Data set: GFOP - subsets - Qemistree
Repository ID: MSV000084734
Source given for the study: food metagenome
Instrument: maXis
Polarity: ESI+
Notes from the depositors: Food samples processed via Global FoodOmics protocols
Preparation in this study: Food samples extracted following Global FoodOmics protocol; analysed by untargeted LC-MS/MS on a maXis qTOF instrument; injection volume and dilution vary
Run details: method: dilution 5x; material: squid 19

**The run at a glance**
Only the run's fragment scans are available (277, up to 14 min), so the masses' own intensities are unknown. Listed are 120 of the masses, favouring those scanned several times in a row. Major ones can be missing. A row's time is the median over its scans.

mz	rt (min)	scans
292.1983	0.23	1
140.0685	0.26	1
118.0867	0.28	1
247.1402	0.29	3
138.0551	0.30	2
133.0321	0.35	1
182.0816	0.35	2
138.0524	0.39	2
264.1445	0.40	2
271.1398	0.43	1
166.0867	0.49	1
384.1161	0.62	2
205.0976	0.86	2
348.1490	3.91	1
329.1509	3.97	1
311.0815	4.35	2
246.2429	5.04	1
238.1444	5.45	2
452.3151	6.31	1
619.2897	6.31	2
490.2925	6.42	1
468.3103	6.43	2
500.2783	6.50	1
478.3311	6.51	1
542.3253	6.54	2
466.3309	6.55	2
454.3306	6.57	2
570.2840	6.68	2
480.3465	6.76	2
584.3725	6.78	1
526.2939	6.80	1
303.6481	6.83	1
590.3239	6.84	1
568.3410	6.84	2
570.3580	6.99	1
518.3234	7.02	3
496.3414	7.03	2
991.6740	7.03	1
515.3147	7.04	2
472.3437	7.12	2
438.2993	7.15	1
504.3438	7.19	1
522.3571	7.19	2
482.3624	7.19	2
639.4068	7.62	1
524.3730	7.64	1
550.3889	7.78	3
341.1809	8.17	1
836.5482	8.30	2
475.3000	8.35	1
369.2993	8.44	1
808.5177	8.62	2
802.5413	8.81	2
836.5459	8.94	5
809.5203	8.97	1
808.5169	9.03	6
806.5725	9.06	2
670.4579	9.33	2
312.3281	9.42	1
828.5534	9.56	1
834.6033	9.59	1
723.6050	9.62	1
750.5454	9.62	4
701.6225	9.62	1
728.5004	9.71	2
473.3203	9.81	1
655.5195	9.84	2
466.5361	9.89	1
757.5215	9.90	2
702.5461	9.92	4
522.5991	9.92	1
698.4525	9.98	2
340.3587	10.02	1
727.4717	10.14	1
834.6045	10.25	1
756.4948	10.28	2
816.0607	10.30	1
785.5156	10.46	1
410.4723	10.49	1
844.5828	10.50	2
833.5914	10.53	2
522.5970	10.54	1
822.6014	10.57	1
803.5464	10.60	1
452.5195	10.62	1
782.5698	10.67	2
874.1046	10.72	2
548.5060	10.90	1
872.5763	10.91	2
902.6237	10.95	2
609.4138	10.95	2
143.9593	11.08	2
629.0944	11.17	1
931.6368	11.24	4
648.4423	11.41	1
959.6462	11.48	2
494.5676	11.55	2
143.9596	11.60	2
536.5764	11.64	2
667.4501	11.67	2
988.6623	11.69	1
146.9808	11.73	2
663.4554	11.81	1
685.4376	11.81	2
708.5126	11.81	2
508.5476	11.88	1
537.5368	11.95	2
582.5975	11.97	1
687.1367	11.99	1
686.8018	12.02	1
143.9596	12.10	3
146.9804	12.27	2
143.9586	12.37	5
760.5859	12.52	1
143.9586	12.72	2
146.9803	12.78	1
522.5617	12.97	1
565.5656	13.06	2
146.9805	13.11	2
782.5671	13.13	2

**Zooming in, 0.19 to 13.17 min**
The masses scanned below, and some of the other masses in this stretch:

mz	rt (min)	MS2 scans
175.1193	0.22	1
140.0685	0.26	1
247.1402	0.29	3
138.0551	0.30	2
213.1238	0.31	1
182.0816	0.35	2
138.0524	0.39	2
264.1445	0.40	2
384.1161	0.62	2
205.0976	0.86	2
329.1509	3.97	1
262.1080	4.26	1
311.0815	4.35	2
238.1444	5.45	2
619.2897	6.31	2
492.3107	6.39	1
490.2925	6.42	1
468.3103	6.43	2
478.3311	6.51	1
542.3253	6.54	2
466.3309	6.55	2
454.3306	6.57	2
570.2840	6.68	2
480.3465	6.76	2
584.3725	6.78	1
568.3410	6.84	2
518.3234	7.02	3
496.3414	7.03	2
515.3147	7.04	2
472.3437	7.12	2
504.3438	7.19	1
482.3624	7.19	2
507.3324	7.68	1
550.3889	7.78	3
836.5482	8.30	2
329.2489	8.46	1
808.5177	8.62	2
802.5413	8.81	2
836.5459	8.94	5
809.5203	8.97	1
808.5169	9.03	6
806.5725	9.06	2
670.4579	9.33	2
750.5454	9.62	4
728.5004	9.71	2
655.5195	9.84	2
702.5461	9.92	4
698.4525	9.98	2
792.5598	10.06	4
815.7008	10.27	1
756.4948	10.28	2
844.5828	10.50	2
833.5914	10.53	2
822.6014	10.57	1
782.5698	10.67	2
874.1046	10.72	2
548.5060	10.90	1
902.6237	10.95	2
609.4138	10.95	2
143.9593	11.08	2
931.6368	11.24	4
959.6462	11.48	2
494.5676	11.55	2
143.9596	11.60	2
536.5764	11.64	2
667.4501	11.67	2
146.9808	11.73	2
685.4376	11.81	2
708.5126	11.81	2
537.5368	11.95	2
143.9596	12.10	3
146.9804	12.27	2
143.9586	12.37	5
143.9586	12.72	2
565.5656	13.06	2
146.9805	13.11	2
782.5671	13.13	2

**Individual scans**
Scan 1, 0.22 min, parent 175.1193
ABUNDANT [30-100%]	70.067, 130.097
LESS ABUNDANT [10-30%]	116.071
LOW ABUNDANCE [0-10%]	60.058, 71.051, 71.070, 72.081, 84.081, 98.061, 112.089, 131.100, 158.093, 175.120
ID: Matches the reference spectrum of Arginine. Formula C6H14N4O2, ion [M+H]+, structure N=C(N)NCCCC(N)C(=O)O. Compound class: Organic acids and derivatives > Carboxylic acids and derivatives.
Peaks:
72.081: C4H10N+
116.071: C5H10NO2+ (*CCCC(N)C(=O)O)
130.097: C5H12N3O+
158.093: C6H12N3O2+
175.120: C6H15N4O2+ (precursor)

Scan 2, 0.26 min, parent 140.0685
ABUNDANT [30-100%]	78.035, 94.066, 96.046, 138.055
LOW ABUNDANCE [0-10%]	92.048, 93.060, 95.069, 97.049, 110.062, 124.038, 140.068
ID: Composition C5H11NNaO2+; not identified further. This ion alone may not settle the call.

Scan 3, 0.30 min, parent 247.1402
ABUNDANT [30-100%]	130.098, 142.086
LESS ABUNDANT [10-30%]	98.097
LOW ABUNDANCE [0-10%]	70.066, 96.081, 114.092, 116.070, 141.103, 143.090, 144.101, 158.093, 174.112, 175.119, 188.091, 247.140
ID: Formula C9H18N4O4, ion [M+H]+. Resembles Octopine (CC(NC(CCCN=C(N)N)C(=O)O)C(=O)O) but not peak for peak; possibly an isomer. Compound class: Organic acids and derivatives / Carboxylic acids and derivatives.
Peaks:
70.066: C4H8N+
98.097: C6H12N+
114.092: C6H12NO+
116.070: C5H10NO2+
130.098: C5H12N3O+
141.103: C7H13N2O+
142.086: C7H12NO2+
158.093: C6H12N3O2+
175.119: C6H15N4O2+
247.140: C9H19N4O4+ (precursor)

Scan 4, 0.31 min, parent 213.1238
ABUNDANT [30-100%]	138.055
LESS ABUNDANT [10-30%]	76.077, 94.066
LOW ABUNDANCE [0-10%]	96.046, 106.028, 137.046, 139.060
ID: Ion formula probably C10H17N2O3+. This ion alone may not settle the call. Estimated probability 0.68.
Peaks:
76.077: C3H10NO+
94.066: C6H8N+
96.046: C5H6NO+
138.055: C7H8NO2+

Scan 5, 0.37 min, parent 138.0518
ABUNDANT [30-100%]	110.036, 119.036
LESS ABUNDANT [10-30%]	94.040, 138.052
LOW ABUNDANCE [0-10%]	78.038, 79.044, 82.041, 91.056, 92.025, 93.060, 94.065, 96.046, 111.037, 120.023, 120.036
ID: Unknown.

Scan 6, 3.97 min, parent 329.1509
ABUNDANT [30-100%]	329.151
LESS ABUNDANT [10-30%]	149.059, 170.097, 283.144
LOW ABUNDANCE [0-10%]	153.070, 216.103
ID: Ion C18H21N2O4+, likely [M+H]+ of C18H20N2O4; structure open. Estimated probability 0.91.
Peaks:
153.070: C12H9+
170.097: C12H12N+
216.103: C13H14NO2+
329.151: C18H21N2O4+ (precursor)

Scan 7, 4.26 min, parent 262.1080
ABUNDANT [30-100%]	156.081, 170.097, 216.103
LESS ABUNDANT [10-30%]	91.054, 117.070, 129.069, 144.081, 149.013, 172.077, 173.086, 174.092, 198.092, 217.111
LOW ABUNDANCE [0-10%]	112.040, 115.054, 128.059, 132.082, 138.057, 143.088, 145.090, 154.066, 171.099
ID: Ion C14H16NO4+, likely [M+H]+ of C14H15NO4; structure open. Estimated probability 0.92.
Peaks:
91.054: C7H7+
112.040: C5H6NO2+
115.054: C9H7+
117.070: C9H9+
132.082: C9H10N+
144.081: C10H10N+
154.066: C11H8N+
170.097: C12H12N+
172.077: C11H10NO+
174.092: C11H12NO+
198.092: C13H12NO+
216.103: C13H14NO2+
217.111: C13H15NO2+•

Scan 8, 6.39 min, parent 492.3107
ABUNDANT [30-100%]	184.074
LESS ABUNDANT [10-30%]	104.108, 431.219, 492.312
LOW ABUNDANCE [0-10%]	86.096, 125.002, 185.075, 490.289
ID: [M+H]+ of LPC 16:2, C24H46NO7P (rule-based lipid annotation).
Peaks:
86.096: C5H12N+
104.108: C5H14NO+
492.312: C24H47NO7P+ (precursor)

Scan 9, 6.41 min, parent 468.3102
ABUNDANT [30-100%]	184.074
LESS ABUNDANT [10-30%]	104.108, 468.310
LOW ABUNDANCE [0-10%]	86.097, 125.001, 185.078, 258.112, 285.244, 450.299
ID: Level 3: LPC 14:0 | C22H46NO7P | [M+H]+.
Peaks:
86.097: C5H12N+
104.108: C5H14NO+
125.001: C2H6O4P+
285.244: C17H33O3+
468.310: C22H47NO7P+ (precursor)

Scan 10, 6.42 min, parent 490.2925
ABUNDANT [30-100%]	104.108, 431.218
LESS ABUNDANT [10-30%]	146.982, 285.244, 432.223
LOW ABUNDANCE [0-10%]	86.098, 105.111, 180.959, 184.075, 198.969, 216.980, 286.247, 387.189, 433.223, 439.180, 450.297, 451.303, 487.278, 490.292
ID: Elutes with scan 9, and together they fit one molecule, C22H46NO7P, as [M+H]+ there and [M+Na]+ here. Level 3: C22H46NO7P | [M+Na]+ | LPC 14:0 or isomer. Compound class: lysophosphatidylcholine.
Peaks:
86.098: C5H12N+
104.108: C5H14NO+
146.982: C2H5NaO4P+
285.244: C17H33O3+
431.218: C19H37NaO7P+

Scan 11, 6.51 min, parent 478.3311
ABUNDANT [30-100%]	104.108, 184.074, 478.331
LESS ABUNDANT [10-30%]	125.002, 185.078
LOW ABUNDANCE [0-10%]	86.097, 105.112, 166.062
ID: Composition C24H49NO6P+; not identified further. Estimated probability 1.00. Class: Glycerophospholipids.
Peaks:
86.097: C5H12N+
104.108: C5H14NO+
478.331: C24H49NO6P+ (precursor)

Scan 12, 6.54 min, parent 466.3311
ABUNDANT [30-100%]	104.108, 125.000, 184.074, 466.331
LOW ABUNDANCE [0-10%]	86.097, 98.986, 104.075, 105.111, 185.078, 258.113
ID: Ion C23H49NO6P+, likely [M+H]+ of C23H48NO6P; structure open. Estimated probability 0.96. Class: Glycerophospholipids.
Peaks:
86.097: C5H12N+
104.108: C5H14NO+
125.000: C2H6O4P+
466.331: C23H49NO6P+ (precursor)

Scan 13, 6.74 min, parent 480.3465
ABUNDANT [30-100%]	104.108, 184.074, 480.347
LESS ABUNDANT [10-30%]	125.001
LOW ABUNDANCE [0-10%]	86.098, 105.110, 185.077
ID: Composition C24H51NO6P+; not identified further. Estimated probability 1.00. Class: Glycerophospholipids.
Peaks:
86.098: C5H12N+
104.108: C5H14NO+
125.001: C2H6O4P+
480.347: C24H51NO6P+ (precursor)

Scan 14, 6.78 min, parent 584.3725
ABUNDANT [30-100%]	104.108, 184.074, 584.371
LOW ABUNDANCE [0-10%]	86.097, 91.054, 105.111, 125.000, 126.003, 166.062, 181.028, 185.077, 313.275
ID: Lipid: LPC 23:5 (C31H54NO7P, [M+H]+).
Peaks:
86.097: C5H12N+
104.108: C5H14NO+
125.000: C2H6O4P+
181.028: C5H10O5P+
313.275: C19H37O3+
584.371: C31H55NO7P+ (precursor)

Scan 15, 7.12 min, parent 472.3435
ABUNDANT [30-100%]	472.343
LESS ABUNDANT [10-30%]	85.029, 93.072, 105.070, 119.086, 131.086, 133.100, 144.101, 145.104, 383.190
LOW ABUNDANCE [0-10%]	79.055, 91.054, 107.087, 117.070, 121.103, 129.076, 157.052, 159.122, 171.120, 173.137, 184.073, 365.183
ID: Composition C29H46NO4+; not identified further. This scan alone may not settle the call.

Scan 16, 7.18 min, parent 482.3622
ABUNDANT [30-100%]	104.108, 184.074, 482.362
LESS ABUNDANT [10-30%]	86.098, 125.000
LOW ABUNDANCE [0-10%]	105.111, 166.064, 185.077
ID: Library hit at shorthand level: LPC O-16:0 | C24H52NO6P | [M+H]+. (ether lysophosphatidylcholine).
Peaks:
86.098: C5H12N+
104.108: C5H14NO+
125.000: C2H6O4P+
166.064: C5H13NO3P+
482.362: C24H53NO6P+ (precursor)

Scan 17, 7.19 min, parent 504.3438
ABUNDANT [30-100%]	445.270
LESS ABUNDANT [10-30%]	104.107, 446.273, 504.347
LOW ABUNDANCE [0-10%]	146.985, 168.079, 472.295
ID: Elutes with scan 16, and the two masses fit one molecule, C24H52NO6P, as [M+H]+ there and [M+Na]+ here. A weak lead: LPC O-16:0, C24H52NO6P, [M+Na]+. Estimated probability 0.61.
Peaks:
104.107: C5H14NO+
146.985: C4H4O4P+
445.270: C21H43NaO6P+
504.347: C24H52NNaO6P+ (precursor)

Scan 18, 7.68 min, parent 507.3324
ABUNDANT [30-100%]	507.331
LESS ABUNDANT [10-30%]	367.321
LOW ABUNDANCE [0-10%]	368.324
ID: Ion formula probably C27H48NaO7+. This ion alone may not settle the call. Estimated probability 0.54.

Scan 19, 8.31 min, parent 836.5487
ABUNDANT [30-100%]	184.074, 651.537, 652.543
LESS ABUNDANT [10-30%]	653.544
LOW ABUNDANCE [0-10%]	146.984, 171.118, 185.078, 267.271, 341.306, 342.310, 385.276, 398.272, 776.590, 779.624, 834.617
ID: Ion C46H79NO10P+, likely [M+H]+ of C46H78NO10P; structure open. Estimated probability 0.97. Class: Glycerophospholipids.
Peaks:
341.306: C21H41O3+
385.276: C25H37O3+

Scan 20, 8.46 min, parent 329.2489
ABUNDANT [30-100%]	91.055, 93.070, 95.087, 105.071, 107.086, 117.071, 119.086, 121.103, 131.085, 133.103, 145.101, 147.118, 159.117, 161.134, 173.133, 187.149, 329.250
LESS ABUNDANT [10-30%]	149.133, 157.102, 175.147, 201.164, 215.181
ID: Composition C22H33O2+; not identified further. Estimated probability 1.00. Class: Fatty Acyls.
Peaks:
91.055: C7H7+
93.070: C7H9+
95.087: C7H11+
105.071: C8H9+
107.086: C8H11+
117.071: C9H9+
119.086: C9H11+
121.103: C9H13+
145.101: C11H13+
147.118: C11H15+
149.133: C11H17+
157.102: C12H13+
159.117: C12H15+
161.134: C12H17+
173.133: C13H17+
187.149: C14H19+
215.181: C16H23+
329.250: C22H33O2+ (precursor)

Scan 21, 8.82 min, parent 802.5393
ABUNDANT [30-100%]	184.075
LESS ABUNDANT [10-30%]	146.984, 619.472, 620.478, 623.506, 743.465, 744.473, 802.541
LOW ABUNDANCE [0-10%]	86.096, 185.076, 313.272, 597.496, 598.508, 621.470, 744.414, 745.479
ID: Composition C44H78NNaO8P+; not identified further. Estimated probability 0.94. Class: Glycerophospholipids.
Peaks:
86.096: C5H12N+
620.478: C35H68NNaO4P+
743.465: C41H69NaO8P+
744.473: C41H70NaO8P+•
802.541: C44H78NNaO8P+ (precursor)

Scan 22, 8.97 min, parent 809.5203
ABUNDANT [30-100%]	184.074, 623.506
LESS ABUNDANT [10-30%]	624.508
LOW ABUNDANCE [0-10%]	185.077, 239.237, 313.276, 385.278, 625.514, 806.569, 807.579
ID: Likely the lipid PS 38:6 (C44H74NO10P, [M+H]+). What was isolated is the M+1 isotope of that ion. Estimated probability 0.82.

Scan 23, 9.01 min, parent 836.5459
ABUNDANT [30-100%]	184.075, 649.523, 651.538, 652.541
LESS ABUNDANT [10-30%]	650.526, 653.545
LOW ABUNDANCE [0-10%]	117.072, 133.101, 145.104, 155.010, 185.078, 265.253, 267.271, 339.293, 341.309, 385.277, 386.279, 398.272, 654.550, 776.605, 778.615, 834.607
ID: phosphatidylserine; PS 40:6; C46H78NO10P; [M+H]+.
Peaks:
385.277: C25H37O3+
398.272: C25H36NO3+
649.523: C43H69O4+

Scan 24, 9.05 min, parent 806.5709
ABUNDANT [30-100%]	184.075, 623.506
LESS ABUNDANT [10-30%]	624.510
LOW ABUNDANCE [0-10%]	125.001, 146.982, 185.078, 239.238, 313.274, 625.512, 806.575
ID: Ion C46H81NO8P+, likely [M+H]+ of C46H80NO8P; structure open. Estimated probability 0.91. Class: Glycerophospholipids.

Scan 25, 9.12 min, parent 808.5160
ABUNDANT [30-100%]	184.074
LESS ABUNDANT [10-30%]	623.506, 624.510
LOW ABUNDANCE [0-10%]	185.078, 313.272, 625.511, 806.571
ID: [M+H]+ of PS 38:6, C44H74NO10P. Estimated probability 0.92.

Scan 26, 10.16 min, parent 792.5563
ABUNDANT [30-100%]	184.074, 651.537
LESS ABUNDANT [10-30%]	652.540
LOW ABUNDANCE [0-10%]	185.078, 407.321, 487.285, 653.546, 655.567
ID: Composition C45H79NO8P+; not identified further. Estimated probability 0.97. Class: Glycerophospholipids.
Peaks:
651.537: C43H71O4+

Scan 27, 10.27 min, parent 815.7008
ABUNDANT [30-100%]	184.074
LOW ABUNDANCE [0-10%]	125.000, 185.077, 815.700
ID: SM 42:1;O2, C47H95N2O6P, [M+H]+; sphingomyelin by its class-specific fragments.

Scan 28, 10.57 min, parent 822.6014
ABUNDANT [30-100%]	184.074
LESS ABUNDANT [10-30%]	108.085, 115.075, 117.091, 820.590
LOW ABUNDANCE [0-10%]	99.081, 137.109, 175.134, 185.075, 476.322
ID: Composition C47H85NO8P+; not identified further. Estimated probability 0.95. Class: Glycerophospholipids.
Peaks:
99.081: C6H11O+
115.075: C6H11O2+
117.091: C6H13O2+
175.134: C9H19O3+

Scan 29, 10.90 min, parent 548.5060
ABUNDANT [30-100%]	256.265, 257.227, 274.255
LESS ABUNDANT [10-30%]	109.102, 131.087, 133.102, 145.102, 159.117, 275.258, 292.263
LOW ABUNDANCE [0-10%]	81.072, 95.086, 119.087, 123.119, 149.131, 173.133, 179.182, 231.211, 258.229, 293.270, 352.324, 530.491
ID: Ion C35H66NO3+, likely [M+H]+ of C35H65NO3; structure open. Estimated probability 0.98. Class: Sphingolipids.
Peaks:
95.086: C7H11+
109.102: C8H13+
119.087: C9H11+
131.087: C10H11+
133.102: C10H13+
145.102: C11H13+
159.117: C12H15+
173.133: C13H17+
256.265: C16H34NO+
257.227: C19H29+
274.255: C19H32N+
352.324: C22H42NO2+

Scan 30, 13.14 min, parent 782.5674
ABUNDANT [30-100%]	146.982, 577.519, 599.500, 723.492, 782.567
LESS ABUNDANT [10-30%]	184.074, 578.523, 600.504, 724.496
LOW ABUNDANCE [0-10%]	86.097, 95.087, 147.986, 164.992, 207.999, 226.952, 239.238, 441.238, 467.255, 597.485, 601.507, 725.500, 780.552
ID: Ion C42H82NNaO8P+, likely [M+Na]+ of C42H82NO8P; structure open. Estimated probability 0.96. Class: Glycerophospholipids.
Peaks:
86.097: C5H12N+
146.982: C2H5NaO4P+
164.992: C2H7NaO5P+
207.999: C3H8NNaO6P+
467.255: C23H41NaO6P+
577.519: C35H70NaO4+
782.567: C42H82NNaO8P+ (precursor)

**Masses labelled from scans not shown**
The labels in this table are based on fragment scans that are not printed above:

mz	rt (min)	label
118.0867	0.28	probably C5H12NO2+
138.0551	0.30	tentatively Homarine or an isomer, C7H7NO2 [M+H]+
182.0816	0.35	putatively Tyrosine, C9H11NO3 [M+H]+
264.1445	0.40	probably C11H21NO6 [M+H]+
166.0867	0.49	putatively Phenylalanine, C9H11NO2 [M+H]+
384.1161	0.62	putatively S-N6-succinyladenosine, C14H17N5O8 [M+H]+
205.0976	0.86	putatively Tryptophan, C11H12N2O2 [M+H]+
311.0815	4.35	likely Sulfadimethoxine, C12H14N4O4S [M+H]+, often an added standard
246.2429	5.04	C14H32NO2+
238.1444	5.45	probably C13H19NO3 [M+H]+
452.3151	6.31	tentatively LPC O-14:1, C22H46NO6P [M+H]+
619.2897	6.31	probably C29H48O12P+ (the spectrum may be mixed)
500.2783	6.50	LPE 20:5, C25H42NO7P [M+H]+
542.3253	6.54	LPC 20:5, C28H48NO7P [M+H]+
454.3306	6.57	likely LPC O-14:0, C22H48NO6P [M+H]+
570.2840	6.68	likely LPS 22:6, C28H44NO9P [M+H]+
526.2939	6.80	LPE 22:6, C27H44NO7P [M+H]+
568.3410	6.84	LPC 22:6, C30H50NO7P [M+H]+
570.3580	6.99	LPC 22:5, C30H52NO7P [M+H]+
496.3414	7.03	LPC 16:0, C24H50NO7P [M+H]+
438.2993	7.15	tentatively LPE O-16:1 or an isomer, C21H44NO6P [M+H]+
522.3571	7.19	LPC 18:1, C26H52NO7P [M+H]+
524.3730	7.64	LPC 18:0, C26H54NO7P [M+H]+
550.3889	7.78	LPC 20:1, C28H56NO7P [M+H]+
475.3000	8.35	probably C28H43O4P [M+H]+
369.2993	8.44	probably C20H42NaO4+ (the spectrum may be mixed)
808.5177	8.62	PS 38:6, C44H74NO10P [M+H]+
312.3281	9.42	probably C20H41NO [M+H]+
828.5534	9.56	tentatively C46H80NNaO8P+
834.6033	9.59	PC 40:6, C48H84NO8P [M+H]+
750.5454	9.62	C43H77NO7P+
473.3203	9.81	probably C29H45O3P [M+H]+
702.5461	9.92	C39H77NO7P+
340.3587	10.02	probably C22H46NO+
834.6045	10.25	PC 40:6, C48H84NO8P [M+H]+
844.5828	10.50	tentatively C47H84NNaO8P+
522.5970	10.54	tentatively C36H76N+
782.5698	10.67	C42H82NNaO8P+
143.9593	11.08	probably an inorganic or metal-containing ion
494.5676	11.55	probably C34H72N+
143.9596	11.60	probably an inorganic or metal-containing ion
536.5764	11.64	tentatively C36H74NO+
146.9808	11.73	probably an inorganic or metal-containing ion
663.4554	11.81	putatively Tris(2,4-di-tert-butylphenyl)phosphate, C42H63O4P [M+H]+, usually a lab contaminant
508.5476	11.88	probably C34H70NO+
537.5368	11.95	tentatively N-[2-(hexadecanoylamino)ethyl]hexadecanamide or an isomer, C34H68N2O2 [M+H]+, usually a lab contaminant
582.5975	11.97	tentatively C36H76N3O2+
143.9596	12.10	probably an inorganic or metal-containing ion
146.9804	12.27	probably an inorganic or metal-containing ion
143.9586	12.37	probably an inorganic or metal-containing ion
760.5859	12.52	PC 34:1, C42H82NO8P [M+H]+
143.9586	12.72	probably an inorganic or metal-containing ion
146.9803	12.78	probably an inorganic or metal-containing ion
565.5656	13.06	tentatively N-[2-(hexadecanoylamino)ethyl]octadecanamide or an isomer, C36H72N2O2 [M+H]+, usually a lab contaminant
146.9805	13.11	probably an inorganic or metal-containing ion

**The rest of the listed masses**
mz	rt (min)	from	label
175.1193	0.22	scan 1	putatively Arginine, C6H14N4O2 [M+H]+
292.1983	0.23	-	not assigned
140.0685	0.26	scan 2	probably C5H11NNaO2+
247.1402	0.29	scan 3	tentatively Octopine or an isomer, C9H18N4O4 [M+H]+
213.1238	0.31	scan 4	tentatively C10H17N2O3+
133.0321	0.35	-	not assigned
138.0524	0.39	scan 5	not assigned
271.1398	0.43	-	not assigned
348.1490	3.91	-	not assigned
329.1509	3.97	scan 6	probably C18H20N2O4 [M+H]+
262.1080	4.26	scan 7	probably C14H15NO4 [M+H]+
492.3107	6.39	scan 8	LPC 16:2, C24H46NO7P [M+H]+
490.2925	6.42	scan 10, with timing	probably [M+Na]+ of the molecule that gives 468.3103 (LPC 14:0)
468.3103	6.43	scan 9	LPC 14:0, C22H46NO7P [M+H]+
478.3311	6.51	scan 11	C24H49NO6P+
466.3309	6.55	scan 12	probably C23H48NO6P [M+H]+
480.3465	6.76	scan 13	C24H51NO6P+
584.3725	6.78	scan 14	LPC 23:5, C31H54NO7P [M+H]+
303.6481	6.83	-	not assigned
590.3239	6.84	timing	probably [M+Na]+ of the molecule that gives 568.3410 (LPC 22:6)
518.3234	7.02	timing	probably [M+Na]+ of the molecule that gives 496.3414 (LPC 16:0)
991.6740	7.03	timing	probably [2M+H]+ of the molecule that gives 496.3414 (LPC 16:0)
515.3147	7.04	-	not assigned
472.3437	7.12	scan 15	probably C29H46NO4+
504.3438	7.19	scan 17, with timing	probably [M+Na]+ of the molecule that gives 482.3624 (putatively LPC O-16:0)
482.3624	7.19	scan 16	putatively LPC O-16:0, C24H52NO6P [M+H]+
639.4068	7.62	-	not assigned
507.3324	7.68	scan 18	tentatively C27H48NaO7+
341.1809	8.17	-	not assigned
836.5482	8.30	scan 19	probably C46H78NO10P [M+H]+
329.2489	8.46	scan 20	C22H33O2+
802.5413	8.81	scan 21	C44H78NNaO8P+
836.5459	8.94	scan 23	PS 40:6, C46H78NO10P [M+H]+
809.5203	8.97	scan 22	perhaps an isotope peak of C44H75NO10P+
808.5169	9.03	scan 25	PS 38:6, C44H74NO10P [M+H]+
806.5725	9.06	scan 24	probably C46H80NO8P [M+H]+
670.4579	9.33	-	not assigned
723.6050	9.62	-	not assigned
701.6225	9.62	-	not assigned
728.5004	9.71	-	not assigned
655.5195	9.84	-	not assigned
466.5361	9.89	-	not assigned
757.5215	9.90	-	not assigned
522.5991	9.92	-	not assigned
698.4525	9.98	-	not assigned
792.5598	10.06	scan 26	C45H79NO8P+
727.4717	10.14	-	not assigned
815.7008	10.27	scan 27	SM 42:1;O2, C47H95N2O6P [M+H]+
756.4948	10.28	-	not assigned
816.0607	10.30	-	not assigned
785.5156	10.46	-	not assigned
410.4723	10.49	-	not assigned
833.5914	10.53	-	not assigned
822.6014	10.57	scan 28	C47H85NO8P+
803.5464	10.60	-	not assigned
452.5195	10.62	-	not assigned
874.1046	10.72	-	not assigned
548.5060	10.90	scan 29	probably C35H65NO3 [M+H]+
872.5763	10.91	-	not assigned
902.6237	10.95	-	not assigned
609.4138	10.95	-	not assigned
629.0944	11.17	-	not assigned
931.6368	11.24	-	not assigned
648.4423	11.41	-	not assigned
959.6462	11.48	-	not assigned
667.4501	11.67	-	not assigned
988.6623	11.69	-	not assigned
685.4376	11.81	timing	probably [M+Na]+ of the molecule that gives 663.4554 (putatively Tris(2,4-di-tert-butylphenyl)phosphate), usually a lab contaminant
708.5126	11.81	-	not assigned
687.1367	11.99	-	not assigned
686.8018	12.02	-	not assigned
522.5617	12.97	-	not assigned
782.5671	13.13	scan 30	probably C42H82NO8P [M+Na]+

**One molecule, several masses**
- At 6.43 min, 2 masses probably come from one molecule, LPC 14:0 (C22H46NO7P): 468.3103 [M+H]+ and 490.2925 [M+Na]+.
- At 6.84 min, 2 masses probably come from one molecule, LPC 22:6 (C30H50NO7P): 568.3410 [M+H]+ and 590.3239 [M+Na]+.
- At 7.03 min, 3 masses probably come from one molecule, LPC 16:0 (C24H50NO7P): 496.3414 [M+H]+, 518.3234 [M+Na]+ and 991.6740 [2M+H]+.
- At 7.19 min, 2 masses probably come from one molecule, putatively LPC O-16:0 (C24H52NO6P): 482.3624 [M+H]+ and 504.3438 [M+Na]+.
- At 11.81 min, 2 masses probably come from one molecule, putatively Tris(2,4-di-tert-butylphenyl)phosphate (C42H63O4P), usually a lab contaminant: 663.4554 [M+H]+ and 685.4376 [M+Na]+.